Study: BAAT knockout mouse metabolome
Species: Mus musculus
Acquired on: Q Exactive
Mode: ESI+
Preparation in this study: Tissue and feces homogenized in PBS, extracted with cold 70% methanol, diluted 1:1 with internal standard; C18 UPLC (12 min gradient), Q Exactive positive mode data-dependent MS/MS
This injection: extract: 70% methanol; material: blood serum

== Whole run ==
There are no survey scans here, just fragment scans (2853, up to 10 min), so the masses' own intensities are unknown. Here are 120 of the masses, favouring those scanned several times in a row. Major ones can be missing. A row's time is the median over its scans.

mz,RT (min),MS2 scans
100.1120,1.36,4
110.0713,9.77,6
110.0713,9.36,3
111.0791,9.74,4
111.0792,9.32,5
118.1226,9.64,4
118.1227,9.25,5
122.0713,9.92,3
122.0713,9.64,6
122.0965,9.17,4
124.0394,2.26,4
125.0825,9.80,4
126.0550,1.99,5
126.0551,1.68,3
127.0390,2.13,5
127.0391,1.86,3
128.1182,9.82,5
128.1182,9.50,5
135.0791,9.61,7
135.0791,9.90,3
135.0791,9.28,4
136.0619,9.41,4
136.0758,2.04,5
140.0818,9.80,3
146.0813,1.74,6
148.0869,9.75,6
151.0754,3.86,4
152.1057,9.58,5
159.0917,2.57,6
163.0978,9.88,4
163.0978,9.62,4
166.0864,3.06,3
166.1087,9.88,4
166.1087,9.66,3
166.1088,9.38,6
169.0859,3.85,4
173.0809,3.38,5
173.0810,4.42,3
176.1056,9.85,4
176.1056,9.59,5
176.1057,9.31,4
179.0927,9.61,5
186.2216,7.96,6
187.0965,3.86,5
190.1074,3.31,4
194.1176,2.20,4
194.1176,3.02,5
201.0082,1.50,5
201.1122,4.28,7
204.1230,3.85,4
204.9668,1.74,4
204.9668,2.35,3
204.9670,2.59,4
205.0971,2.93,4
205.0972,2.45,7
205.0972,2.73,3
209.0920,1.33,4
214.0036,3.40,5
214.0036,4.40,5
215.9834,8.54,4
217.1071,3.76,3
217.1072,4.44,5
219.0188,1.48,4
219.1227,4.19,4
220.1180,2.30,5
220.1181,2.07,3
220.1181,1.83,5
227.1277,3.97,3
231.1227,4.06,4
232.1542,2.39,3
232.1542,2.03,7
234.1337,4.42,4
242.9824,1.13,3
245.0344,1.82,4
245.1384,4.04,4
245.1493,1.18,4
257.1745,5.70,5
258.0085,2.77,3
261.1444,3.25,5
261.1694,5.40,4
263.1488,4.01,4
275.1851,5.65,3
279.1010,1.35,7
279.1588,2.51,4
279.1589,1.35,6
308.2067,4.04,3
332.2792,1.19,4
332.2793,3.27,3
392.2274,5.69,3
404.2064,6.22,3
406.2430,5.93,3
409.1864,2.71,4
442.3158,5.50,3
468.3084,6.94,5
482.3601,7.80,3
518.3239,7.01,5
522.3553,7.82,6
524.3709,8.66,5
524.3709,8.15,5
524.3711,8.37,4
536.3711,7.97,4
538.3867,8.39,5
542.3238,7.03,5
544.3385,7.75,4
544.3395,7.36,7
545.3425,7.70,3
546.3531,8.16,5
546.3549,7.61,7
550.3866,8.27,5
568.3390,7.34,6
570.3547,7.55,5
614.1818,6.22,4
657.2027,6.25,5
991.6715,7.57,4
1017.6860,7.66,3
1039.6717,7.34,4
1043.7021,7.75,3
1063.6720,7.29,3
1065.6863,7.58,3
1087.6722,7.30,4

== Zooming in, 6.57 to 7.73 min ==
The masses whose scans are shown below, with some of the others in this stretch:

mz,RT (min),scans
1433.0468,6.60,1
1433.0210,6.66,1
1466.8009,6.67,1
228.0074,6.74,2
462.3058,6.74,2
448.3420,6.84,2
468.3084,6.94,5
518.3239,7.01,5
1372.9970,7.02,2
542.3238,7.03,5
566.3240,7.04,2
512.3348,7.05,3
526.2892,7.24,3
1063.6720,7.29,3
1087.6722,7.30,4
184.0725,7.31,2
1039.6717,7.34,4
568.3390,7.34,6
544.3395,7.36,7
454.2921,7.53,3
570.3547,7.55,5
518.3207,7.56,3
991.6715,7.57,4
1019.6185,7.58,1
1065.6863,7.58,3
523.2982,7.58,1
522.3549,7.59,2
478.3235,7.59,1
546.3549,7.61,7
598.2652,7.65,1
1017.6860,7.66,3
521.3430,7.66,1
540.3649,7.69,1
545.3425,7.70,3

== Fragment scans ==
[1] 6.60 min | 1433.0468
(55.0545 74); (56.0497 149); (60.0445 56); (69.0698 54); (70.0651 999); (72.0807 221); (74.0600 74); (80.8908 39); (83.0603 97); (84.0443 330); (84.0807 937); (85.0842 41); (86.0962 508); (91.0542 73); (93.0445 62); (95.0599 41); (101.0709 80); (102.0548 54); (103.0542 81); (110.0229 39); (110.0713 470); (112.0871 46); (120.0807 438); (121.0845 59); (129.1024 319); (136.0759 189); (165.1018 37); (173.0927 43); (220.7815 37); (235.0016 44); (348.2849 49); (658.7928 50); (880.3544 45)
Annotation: Fragments with one fitting formula: 136.0759 C8H10NO+, 129.1024 C6H13N2O+, 120.0807 C8H10N+, 110.0713 C5H8N3+, 103.0542 C8H7+, 102.0548 C4H8NO2+, 101.0709 C4H9N2O+, 93.0445 C5H5N2+, 91.0542 C7H7+, 86.0962 C5H12N+, 84.0807 C5H10N+, 84.0443 C4H6NO+, 83.0603 C4H7N2+, 74.0600 C3H8NO+, 72.0807 C4H10N+, 70.0651 C4H8N+, 69.0698 C5H9+, 60.0445 C2H6NO+, 56.0497 C3H6N+, 55.0545 C4H7+. Formula: undetermined. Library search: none.

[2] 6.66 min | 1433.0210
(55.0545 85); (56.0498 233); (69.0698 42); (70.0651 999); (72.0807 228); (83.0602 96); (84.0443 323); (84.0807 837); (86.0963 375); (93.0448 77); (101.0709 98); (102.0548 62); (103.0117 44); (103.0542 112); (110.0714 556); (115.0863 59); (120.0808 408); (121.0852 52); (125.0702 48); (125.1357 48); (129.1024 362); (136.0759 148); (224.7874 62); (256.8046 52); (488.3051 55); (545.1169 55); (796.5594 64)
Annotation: Fragments with one fitting formula: 136.0759 C8H10NO+, 129.1024 C6H13N2O+, 120.0808 C8H10N+, 115.0863 C5H11N2O+, 110.0714 C5H8N3+, 103.0542 C8H7+, 102.0548 C4H8NO2+, 101.0709 C4H9N2O+, 93.0448 C5H5N2+, 86.0963 C5H12N+, 84.0807 C5H10N+, 84.0443 C4H6NO+, 83.0602 C4H7N2+, 72.0807 C4H10N+, 70.0651 C4H8N+, 56.0498 C3H6N+, 55.0545 C4H7+. Formula: undetermined. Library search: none.

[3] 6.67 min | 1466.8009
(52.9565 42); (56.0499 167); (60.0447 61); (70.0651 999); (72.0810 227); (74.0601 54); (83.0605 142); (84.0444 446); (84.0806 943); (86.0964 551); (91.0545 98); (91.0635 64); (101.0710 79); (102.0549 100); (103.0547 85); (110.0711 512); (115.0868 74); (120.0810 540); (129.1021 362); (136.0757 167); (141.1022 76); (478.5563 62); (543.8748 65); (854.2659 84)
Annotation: Fragments with one fitting formula: 141.1022 C7H13N2O+, 136.0757 C8H10NO+, 129.1021 C6H13N2O+, 120.0810 C8H10N+, 115.0868 C5H11N2O+, 110.0711 C5H8N3+, 103.0547 C8H7+, 102.0549 C4H8NO2+, 101.0710 C4H9N2O+, 91.0545 C7H7+, 86.0964 C5H12N+, 84.0806 C5H10N+, 84.0444 C4H6NO+, 83.0605 C4H7N2+, 74.0601 C3H8NO+, 72.0810 C4H10N+, 70.0651 C4H8N+, 60.0447 C2H6NO+, 56.0499 C3H6N+. Formula: undetermined. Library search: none.

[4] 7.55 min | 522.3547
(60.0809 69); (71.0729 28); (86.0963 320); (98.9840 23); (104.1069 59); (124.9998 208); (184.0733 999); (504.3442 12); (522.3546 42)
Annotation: [M+H]+ of LPC 18:1, C26H52NO7P (rule-based lipid annotation).
Peak formulas, by exact mass:
60.0809: C3H10N+
86.0963: C5H12N+
104.1069: C5H14NO+
124.9998: C2H6O4P+
184.0733: C5H15NO4P+
522.3546: precursor

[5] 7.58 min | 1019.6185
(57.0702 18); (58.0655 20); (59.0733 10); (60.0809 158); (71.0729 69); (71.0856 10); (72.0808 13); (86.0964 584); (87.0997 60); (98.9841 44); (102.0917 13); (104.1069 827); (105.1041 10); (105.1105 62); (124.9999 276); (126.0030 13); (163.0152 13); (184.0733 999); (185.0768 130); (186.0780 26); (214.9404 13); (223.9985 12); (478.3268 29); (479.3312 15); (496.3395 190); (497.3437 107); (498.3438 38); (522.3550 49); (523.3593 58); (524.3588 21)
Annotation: Fragments with one fitting formula: 104.1069 C5H14NO+, 86.0964 C5H12N+, 60.0809 C3H10N+. Formula: undetermined. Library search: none.

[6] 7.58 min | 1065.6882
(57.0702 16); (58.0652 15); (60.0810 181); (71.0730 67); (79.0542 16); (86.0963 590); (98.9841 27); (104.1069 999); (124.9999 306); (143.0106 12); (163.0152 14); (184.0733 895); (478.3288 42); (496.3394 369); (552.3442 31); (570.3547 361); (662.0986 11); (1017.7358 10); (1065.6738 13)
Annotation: Appears at about the same time as scan 4, and the two masses fit one molecule, C26H52NO7P, as [M+H]+ there and [2M+Na]+ here. Probably LPC 18:1, C26H52NO7P, as [2M+Na]+. This ion alone may not settle the call. (p = 0.87).
Peak formulas, by exact mass:
60.0810: C3H10N+
86.0963: C5H12N+
104.1069: C5H14NO+
1065.6738: precursor

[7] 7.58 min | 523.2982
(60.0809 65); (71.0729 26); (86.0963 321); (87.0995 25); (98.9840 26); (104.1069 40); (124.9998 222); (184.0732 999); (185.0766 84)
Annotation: Fragments with one fitting formula: 86.0963 C5H12N+, 60.0809 C3H10N+. Tentative formulas, best first: C25H44N2NaO8+, score 0.40. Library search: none.

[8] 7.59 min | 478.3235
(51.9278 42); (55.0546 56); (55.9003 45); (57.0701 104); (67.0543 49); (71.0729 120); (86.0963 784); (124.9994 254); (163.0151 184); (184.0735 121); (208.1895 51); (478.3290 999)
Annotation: Fragments with one fitting formula: 86.0963 C5H12N+, 67.0543 C5H7+, 57.0701 C4H9+, 55.0546 C4H7+. Formula: undetermined. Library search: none.

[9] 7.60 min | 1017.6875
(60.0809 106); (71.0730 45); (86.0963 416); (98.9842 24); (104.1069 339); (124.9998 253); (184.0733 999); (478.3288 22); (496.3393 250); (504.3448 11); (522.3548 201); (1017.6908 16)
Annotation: Best ion formula, uncertain: C48H104N2NaO14P2+. This ion alone may not settle the call. (p = 0.65).
Peak formulas, by exact mass:
60.0809: C3H10N+
86.0963: C5H12N+
104.1069: C5H14NO+
1017.6908: precursor

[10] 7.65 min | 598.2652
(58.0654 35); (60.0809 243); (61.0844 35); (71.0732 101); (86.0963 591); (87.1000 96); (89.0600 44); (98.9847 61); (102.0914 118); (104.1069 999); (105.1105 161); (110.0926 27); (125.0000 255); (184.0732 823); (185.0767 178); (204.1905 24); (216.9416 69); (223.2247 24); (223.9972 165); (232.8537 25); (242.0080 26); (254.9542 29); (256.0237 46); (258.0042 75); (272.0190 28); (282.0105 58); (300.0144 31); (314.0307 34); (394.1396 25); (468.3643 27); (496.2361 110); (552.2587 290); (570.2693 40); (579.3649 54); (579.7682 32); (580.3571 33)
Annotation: Mass differences fit CH2O2 to 552.2587. Fragments with one fitting formula: 104.1069 C5H14NO+, 102.0914 C5H12NO+, 86.0963 C5H12N+, 60.0809 C3H10N+. Formula: undetermined. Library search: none.

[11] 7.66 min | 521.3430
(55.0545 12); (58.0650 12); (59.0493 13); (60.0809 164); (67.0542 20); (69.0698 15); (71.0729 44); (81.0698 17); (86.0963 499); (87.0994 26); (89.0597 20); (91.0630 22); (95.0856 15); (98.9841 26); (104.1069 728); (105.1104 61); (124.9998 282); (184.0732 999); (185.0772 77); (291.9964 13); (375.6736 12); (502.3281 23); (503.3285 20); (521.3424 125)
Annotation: Probably LPC 18:2, C26H51NO7P, as [M]+. The selected precursor is its M+1 isotope peak. (p = 0.78)

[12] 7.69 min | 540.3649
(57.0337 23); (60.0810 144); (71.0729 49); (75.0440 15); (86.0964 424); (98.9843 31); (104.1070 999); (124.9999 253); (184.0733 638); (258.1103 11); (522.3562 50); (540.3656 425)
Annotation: Likely formula C26H54NO8P ([M+H]+, ion C26H55NO8P+). (p = 0.95). Likely class: Glycerophospholipids.
Peak formulas, by exact mass:
60.0810: C3H10N+
86.0964: C5H12N+
104.1070: C5H14NO+
124.9999: C2H6O4P+
184.0733: C5H15NO4P+
522.3562: C26H53NO7P+
540.3656: precursor

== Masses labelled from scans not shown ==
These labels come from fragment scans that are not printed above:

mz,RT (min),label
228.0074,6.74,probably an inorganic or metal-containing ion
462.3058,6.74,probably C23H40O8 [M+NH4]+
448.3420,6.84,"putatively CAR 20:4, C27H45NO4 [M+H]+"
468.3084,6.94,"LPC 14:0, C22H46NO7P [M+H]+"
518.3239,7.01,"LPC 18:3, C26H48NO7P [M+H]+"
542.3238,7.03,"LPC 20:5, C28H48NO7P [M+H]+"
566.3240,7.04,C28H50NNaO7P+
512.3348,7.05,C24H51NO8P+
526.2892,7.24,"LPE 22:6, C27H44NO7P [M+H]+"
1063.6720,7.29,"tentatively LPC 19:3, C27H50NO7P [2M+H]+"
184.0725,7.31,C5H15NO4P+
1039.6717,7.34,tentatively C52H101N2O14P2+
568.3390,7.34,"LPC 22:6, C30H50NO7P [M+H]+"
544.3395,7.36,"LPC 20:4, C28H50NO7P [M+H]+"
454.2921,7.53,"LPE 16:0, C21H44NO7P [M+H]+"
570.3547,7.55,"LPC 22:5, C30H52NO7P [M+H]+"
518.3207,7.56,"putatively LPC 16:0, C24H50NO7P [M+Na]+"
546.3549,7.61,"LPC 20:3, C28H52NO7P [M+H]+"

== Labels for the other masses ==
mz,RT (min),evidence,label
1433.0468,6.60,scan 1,unknown
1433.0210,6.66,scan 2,unknown
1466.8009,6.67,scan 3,unknown
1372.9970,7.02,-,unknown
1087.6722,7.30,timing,probably [2M+H]+ of the molecule that gives 544.3395 (LPC 20:4)
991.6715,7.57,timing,probably [2M+H]+ of the molecule that gives 518.3207 (putatively LPC 16:0)
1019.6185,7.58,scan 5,unknown
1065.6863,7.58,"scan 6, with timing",probably [2M+Na]+ of the molecule that gives 522.3549 (LPC 18:1)
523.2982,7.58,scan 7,unknown
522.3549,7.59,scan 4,"LPC 18:1, C26H52NO7P [M+H]+"
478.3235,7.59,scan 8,unknown
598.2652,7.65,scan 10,unknown
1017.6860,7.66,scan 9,tentatively C48H104N2NaO14P2+
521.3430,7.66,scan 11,perhaps an isotope peak of C26H51NO7P+
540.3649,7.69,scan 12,probably C26H54NO8P [M+H]+
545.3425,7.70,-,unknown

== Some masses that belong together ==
- At 7.36 min, 2 masses probably come from one molecule, LPC 20:4 (C28H50NO7P): 544.3395 [M+H]+ and 1087.6722 [2M+H]+.
- At 7.56 min, 2 masses probably come from one molecule, putatively LPC 16:0 (C24H50NO7P): 518.3207 [M+Na]+ and 991.6715 [2M+H]+.
- At 7.59 min, 2 masses probably come from one molecule, LPC 18:1 (C26H52NO7P): 522.3549 [M+H]+ and 1065.6863 [2M+Na]+.